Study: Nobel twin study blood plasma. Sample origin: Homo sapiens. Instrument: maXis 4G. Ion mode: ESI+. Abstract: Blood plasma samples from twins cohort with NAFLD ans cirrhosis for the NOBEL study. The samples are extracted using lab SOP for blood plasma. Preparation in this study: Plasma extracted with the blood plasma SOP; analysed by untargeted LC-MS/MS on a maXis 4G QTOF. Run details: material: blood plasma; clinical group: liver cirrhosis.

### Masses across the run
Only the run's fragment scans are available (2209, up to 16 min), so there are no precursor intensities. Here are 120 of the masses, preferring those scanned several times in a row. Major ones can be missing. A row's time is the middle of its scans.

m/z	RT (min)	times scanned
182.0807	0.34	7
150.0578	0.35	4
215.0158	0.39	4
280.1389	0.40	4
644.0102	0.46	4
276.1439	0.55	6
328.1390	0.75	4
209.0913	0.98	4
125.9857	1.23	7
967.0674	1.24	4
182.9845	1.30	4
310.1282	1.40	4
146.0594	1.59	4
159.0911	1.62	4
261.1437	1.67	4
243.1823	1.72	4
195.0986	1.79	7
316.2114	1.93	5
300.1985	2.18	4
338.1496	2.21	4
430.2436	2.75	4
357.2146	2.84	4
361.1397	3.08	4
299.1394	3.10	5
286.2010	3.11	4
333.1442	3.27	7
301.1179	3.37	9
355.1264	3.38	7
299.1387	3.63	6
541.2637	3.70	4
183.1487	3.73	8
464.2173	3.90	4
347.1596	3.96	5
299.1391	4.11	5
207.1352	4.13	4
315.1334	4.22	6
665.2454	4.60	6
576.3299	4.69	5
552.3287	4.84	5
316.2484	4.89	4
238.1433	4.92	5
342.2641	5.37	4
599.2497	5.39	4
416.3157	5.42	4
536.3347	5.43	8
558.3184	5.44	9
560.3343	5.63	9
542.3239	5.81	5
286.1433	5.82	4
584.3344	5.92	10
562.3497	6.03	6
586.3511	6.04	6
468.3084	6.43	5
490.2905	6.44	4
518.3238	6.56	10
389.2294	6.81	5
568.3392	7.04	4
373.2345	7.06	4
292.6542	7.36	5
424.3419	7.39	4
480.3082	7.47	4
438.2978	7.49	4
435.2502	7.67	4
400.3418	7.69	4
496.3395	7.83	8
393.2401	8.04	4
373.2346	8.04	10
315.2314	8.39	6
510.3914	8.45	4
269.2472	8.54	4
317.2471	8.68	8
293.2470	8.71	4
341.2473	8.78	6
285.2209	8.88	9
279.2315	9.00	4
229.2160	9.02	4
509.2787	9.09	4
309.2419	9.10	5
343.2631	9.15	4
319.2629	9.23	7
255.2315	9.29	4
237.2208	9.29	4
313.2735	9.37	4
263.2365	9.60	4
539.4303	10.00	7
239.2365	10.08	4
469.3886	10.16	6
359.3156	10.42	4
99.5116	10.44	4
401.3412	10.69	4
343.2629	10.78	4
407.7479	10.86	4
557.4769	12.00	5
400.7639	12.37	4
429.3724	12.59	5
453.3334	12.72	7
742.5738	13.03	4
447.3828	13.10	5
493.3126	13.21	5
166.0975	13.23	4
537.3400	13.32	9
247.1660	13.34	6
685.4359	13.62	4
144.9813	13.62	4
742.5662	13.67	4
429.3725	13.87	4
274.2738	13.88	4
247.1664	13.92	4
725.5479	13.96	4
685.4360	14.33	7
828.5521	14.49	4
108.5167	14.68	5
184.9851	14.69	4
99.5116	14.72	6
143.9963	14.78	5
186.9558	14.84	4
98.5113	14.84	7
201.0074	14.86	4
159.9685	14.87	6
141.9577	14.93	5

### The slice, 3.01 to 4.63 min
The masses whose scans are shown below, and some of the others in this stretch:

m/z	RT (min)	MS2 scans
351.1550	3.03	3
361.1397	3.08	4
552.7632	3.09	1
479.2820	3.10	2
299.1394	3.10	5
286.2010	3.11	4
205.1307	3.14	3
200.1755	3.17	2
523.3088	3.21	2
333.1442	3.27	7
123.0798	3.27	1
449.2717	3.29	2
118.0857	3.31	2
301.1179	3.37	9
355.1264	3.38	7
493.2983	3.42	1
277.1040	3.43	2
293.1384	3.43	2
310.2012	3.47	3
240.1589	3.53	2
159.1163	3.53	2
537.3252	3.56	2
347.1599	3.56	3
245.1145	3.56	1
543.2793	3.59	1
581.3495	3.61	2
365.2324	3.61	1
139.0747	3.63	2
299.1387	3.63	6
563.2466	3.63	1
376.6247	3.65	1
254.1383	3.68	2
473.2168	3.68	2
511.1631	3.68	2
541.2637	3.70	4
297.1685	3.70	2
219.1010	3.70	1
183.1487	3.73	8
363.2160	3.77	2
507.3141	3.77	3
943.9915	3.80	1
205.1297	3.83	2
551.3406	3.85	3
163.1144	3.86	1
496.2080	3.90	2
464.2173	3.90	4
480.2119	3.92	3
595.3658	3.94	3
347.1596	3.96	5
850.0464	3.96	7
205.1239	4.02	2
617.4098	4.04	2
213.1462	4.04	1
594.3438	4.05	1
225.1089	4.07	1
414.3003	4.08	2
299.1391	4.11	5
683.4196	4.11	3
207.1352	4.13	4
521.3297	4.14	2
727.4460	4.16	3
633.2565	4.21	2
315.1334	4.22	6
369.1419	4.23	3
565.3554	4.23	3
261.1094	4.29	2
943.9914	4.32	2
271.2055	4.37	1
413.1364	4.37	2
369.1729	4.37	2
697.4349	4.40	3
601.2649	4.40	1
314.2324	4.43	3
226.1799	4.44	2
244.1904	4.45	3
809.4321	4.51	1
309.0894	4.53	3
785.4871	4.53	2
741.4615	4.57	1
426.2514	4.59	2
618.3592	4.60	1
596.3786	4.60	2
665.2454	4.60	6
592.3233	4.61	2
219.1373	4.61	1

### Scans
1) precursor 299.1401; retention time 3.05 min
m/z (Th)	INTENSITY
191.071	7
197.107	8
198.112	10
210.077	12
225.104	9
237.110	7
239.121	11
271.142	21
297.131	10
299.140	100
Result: No confident match or formula.

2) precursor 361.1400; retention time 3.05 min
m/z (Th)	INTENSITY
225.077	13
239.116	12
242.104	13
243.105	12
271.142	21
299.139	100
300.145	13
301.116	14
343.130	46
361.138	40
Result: Best ion formula, uncertain: C18H21N2O6+. This scan alone may not settle the call. (p = 0.83)

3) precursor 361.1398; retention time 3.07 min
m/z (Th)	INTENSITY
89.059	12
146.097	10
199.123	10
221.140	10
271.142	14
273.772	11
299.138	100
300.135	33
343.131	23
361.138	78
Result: Best ion formula, uncertain: C18H21N2O6+. This scan alone may not settle the call. (p = 0.82)

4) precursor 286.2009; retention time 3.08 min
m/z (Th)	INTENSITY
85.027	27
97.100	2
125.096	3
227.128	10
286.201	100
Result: Fragment formulas: 227.128 C12H19O4+, 125.096 C8H13O+, 85.027 C4H5O2+. Ion formula C15H28NO4+; adduct and structure open. (p = 0.99) Likely class: Fatty Acyls.

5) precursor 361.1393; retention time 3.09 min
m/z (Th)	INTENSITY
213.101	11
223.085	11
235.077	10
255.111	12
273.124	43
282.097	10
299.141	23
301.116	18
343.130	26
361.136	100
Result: Fragment formulas: 301.116 C16H17N2O4+, 282.097 C13H16NO6+, 255.111 C15H15N2O2+, 223.085 C14H11N2O+, 213.101 C13H13N2O+. Best ion formula, uncertain: C18H21N2O6+.

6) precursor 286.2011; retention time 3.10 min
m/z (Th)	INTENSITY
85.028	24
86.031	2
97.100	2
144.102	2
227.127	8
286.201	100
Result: Peaks explained: 227.127 C12H19O4+, 144.102 C7H14NO2+, 85.028 C4H5O2+. Fragments are those of a acylcarnitine. Mass fits CAR 8:1, C15H27NO4, as [M+H]+. The chain is known only by its carbons and double bonds.

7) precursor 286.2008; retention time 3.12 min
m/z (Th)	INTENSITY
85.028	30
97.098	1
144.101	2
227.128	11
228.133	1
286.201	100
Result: Ion formula C15H28NO4+; adduct and structure open. This scan alone may not settle the call. (p = 0.97)

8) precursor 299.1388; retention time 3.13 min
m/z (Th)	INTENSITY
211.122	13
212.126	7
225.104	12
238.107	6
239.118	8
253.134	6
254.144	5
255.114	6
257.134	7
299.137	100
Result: Best ion formula, uncertain: C17H19N2O3+.

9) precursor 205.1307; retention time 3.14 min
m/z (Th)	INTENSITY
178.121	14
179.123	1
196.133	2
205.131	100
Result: Ion formula C10H18N2NaO+; adduct and structure open. This scan alone may not settle the call.

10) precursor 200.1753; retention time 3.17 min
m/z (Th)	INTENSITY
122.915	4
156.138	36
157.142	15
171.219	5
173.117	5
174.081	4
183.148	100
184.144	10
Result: Ion formula C10H22N3O+; adduct and structure open. This scan alone may not settle the call. (p = 0.98).
Structure candidates for C10H18N2O [M+NH4]+, most likely first: N-(1-cyano-2-methylpropyl)-2,2-dimethylpropanamide, CC(C)C(C#N)NC(=O)C(C)(C)C, p=0.14 | N-(2-cyanobutan-2-yl)-2,2-dimethylpropanamide, CCC(C)(C#N)NC(=O)C(C)(C)C, p=0.09 | N-(1-cyanobutyl)-2,2-dimethylpropanamide, CCCC(C#N)NC(=O)C(C)(C)C, p=0.06 | N-(1-cyano-2-methylpropyl)-3-methylbutanamide, CC(C)CC(=O)NC(C#N)C(C)C, p=0.05 | none of these, p=0.66

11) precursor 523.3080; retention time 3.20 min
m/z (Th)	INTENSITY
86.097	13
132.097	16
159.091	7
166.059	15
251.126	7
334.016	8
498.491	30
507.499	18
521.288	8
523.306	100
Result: Small ions: 159.091 C10H11N2+, 86.097 C5H12N+. Commonly read as 159.091 (tryptophan immonium), 86.097 (leucine or isoleucine immonium), though other structures fit.

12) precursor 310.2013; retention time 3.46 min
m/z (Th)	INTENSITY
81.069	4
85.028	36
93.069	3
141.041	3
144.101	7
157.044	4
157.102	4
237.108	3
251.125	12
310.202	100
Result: Assigned ions: 251.125 C14H19O4+, 144.101 C7H14NO2+, 85.028 C4H5O2+, 81.069 C6H9+. Level 3: CAR 10:3 | C17H27NO4 | [M+H]+. Double-bond position and branching are not determined.

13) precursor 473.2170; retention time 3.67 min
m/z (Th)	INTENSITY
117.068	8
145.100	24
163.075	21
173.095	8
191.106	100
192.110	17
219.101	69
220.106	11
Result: Peaks explained: 219.101 C13H15O3+, 191.106 C12H15O2+, 173.095 C12H13O+, 163.075 C10H11O2+, 145.100 C11H13+. Ion formula C26H33O8+; adduct and structure open. (p = 0.98) Likely class: Phenylpropanoic acids.

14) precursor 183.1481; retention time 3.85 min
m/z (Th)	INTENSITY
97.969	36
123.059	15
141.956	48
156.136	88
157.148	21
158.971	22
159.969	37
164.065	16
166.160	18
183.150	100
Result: Ion formula C10H19N2O+; adduct and structure open. This scan alone may not settle the call. Much of the strong signal is not assigned to this ion.

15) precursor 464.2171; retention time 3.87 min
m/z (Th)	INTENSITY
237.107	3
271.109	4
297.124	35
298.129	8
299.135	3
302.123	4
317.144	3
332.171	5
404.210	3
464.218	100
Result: Best ion formula, uncertain: C26H30N3O5+. This scan alone may not settle the call. (p = 0.79)

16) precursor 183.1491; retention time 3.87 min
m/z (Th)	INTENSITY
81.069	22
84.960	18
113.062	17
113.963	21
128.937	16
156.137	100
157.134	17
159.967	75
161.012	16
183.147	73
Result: Ion formula C10H19N2O+; adduct and structure open. This scan alone may not settle the call. Much of the strong signal is not assigned to this ion.

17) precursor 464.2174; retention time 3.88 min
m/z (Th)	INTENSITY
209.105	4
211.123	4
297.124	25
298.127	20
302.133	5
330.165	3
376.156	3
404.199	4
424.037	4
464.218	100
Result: Assigned ions: 211.123 C14H15N2+, 209.105 C14H13N2+. Best ion formula, uncertain: C26H30N3O5+. (p = 0.53)

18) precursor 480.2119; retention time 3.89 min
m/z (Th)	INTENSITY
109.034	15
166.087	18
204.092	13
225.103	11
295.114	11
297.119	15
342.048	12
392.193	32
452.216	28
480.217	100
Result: Mass differences fit CO to 452.216.

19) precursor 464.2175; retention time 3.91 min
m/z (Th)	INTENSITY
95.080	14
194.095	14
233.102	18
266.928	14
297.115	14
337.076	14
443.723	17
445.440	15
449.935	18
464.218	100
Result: Best ion formula, uncertain: C26H30N3O5+. This scan alone may not settle the call.

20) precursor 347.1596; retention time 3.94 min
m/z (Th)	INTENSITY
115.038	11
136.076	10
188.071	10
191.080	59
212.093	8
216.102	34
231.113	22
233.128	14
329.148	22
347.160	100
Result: Fragment formulas: 329.148 C18H21N2O4+, 233.128 C13H17N2O2+, 191.080 C10H11N2O2+, 115.038 C5H7O3+. Best ion formula, uncertain: C18H23N2O5+. (p = 0.75)

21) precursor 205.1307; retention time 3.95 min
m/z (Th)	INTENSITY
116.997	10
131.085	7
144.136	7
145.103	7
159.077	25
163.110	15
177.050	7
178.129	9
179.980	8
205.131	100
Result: Ion formula C10H18N2NaO+; adduct and structure open. This scan alone may not settle the call.

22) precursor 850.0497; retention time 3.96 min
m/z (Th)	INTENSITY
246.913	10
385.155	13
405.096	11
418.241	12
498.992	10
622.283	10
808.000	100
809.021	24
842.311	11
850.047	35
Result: Mass differences fit C3H6 to 808.000.

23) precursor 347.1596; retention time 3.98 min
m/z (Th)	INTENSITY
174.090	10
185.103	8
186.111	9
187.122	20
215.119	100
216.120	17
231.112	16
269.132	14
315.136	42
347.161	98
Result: Best ion formula, uncertain: C18H23N2O5+. This scan alone may not settle the call.

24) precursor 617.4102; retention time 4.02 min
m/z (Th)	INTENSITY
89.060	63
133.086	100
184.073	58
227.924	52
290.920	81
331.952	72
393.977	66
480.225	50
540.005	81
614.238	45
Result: Small ions: 89.060 C4H9O2+. Commonly read as 89.060 (polyethylene glycol unit), though other structures fit.

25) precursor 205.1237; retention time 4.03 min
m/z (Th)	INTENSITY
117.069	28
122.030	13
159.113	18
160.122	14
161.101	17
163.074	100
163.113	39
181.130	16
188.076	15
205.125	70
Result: Mass differences fit C2H2O to 163.113.

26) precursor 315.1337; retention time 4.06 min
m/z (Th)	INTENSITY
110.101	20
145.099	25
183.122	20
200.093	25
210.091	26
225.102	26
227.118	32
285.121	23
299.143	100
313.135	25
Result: Best ion formula, uncertain: C17H19N2O4+. This scan alone may not settle the call.

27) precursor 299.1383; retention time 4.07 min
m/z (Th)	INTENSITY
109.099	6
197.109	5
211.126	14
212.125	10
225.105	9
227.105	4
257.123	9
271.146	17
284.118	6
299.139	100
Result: Best ion formula, uncertain: C17H19N2O3+.

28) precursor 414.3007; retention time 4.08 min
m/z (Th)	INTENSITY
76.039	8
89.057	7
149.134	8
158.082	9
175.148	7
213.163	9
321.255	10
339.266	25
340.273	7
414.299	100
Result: Fragment formulas: 339.266 C24H35O+, 321.255 C24H33+. Best ion formula, uncertain: C26H40NO3+.

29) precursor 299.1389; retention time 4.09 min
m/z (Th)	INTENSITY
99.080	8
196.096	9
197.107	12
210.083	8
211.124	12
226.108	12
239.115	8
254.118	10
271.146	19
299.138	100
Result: Fragments: 197.107 C13H13N2+, 196.096 C10H14NO3+. Best ion formula, uncertain: C17H19N2O3+.

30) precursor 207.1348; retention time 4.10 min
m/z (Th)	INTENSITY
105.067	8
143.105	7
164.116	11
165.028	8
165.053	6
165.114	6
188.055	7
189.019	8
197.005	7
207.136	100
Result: Best ion formula, uncertain: C11H20NaO2+.

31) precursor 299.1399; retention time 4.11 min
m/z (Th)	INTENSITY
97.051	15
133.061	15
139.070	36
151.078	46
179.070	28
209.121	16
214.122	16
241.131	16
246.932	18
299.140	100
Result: Unassigned.

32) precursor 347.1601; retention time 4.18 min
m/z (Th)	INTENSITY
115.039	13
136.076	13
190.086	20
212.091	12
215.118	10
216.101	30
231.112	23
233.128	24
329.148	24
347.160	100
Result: Assigned ions: 329.148 C18H21N2O4+, 216.101 C13H14NO2+. Ion C18H23N2O5+, likely [M+H]+ of C18H22N2O5; structure open. (p = 0.91)

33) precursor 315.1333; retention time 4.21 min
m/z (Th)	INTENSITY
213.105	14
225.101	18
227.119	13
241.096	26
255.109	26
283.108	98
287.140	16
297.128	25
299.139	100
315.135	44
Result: Assigned product ions: 241.096 C14H13N2O2+, 225.101 C14H13N2O+. Ion C17H19N2O4+, likely [M+H]+ of C17H18N2O4; structure open.

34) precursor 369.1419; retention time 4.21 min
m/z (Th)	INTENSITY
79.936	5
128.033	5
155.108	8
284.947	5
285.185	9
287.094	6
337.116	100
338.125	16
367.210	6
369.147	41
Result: Best ion formula, uncertain: C18H22N2NaO5+. This ion alone may not settle the call.

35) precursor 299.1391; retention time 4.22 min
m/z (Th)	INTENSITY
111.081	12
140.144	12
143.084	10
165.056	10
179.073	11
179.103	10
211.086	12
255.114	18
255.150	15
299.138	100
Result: Ion formula C17H19N2O3+; adduct and structure open. This scan alone may not settle the call.

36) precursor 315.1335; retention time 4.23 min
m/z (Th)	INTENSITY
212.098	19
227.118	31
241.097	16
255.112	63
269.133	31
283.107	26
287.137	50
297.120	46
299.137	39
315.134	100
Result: Peaks explained: 287.137 C16H19N2O3+, 283.107 C16H15N2O3+, 255.112 C15H15N2O2+, 241.097 C14H13N2O2+. Ion C17H19N2O4+, likely [M+H]+ of C17H18N2O4; structure open.

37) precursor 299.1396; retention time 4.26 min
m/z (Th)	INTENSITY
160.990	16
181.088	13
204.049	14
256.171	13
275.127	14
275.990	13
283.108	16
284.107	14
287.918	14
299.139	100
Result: Best ion formula, uncertain: C17H19N2O3+. This scan alone may not settle the call. Much of the strong signal is not assigned to this ion.

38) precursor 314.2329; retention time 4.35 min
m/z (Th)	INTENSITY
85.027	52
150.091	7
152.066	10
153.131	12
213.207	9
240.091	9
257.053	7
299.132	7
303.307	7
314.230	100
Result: Ion formula C17H32NO4+; adduct and structure open. This scan alone may not settle the call.

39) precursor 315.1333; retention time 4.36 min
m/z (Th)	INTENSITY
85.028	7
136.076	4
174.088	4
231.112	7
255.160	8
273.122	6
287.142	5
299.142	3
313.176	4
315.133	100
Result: Best ion formula, uncertain: C17H19N2O4+.

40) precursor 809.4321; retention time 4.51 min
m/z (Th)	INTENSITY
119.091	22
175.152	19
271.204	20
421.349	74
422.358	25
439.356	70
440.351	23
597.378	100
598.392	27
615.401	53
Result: No annotation.

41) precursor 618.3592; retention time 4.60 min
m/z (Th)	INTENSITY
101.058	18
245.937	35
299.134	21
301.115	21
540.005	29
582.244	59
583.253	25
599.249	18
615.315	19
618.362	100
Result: Ion formula C32H53NNaO9+; adduct and structure open. This ion alone may not settle the call. Much of the strong signal is not assigned to this ion.

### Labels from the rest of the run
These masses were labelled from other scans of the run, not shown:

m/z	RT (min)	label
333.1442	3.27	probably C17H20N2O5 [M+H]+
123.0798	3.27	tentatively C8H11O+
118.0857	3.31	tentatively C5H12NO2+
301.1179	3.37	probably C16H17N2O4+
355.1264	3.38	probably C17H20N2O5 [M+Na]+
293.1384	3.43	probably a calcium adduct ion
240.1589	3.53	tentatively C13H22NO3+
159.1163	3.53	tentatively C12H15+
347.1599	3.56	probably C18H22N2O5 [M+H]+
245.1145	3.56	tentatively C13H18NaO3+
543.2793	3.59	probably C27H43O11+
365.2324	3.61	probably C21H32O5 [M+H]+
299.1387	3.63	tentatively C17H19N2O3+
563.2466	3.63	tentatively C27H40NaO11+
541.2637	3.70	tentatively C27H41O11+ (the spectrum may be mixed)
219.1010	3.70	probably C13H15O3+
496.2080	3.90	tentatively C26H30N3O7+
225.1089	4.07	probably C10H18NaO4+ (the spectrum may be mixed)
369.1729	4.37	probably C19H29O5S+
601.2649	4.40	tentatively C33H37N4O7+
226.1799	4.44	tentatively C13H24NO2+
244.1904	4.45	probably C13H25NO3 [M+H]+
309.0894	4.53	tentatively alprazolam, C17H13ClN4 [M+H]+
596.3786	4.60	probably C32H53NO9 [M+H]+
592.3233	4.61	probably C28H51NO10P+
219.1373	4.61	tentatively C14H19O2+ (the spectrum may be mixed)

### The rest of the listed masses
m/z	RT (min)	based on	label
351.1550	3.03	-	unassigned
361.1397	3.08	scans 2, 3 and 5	tentatively C18H21N2O6+
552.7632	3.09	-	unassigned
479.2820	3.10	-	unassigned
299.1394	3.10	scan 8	tentatively C17H19N2O3+
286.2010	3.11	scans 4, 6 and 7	CAR 8:1, C15H27NO4 [M+H]+
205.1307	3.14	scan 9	probably C10H18N2NaO+
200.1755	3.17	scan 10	probably C10H22N3O+
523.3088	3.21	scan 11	unassigned
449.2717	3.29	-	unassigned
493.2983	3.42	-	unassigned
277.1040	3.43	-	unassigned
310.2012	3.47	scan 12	CAR 10:3, C17H27NO4 [M+H]+
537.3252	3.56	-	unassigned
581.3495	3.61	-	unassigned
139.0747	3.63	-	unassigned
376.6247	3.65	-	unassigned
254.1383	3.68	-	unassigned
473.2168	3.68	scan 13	C26H33O8+
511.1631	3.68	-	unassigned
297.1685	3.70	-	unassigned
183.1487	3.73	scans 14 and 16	probably C10H19N2O+ (the spectrum may be mixed)
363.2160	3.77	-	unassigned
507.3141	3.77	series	likely an ethoxylated polymer, one of a series with steps of C2H4O
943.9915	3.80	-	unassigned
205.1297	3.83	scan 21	probably C10H18N2NaO+
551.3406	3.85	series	likely an ethoxylated polymer, one of a series with steps of C2H4O
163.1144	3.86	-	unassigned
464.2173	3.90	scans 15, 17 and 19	tentatively C26H30N3O5+
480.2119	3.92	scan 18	unassigned
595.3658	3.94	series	likely an ethoxylated polymer, one of a series with steps of C2H4O
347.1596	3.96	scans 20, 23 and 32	probably C18H22N2O5 [M+H]+
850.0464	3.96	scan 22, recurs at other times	unassigned (perhaps background, or a peak's tail)
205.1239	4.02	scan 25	unassigned
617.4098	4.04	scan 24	unassigned
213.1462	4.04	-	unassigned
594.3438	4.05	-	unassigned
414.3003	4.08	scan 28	tentatively C26H40NO3+
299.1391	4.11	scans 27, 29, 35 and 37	tentatively C17H19N2O3+
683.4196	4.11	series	likely an ethoxylated polymer, one of a series with steps of C2H4O
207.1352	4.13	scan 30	tentatively C11H20NaO2+
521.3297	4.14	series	likely an ethoxylated polymer, one of a series with steps of C2H4O
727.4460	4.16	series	likely an ethoxylated polymer, one of a series with steps of C2H4O
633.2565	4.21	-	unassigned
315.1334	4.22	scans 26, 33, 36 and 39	probably C17H18N2O4 [M+H]+
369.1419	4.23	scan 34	tentatively C18H22N2NaO5+
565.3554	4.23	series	likely an ethoxylated polymer, one of a series with steps of C2H4O
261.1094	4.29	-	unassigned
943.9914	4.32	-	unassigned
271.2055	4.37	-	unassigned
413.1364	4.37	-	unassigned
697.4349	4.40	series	likely an ethoxylated polymer, one of a series with steps of C2H4O
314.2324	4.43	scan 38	probably C17H32NO4+
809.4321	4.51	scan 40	unassigned
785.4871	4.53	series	likely an ethoxylated polymer, one of a series with steps of C2H4O
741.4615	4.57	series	likely an ethoxylated polymer, one of a series with steps of C2H4O
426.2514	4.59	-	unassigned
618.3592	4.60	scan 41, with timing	probably [M+Na]+ of the molecule that gives 596.3786 (C32H53NO9)
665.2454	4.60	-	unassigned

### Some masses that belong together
- At 4.60 min, 2 masses probably come from one molecule, C32H53NO9: 596.3786 [M+H]+ and 618.3592 [M+Na]+.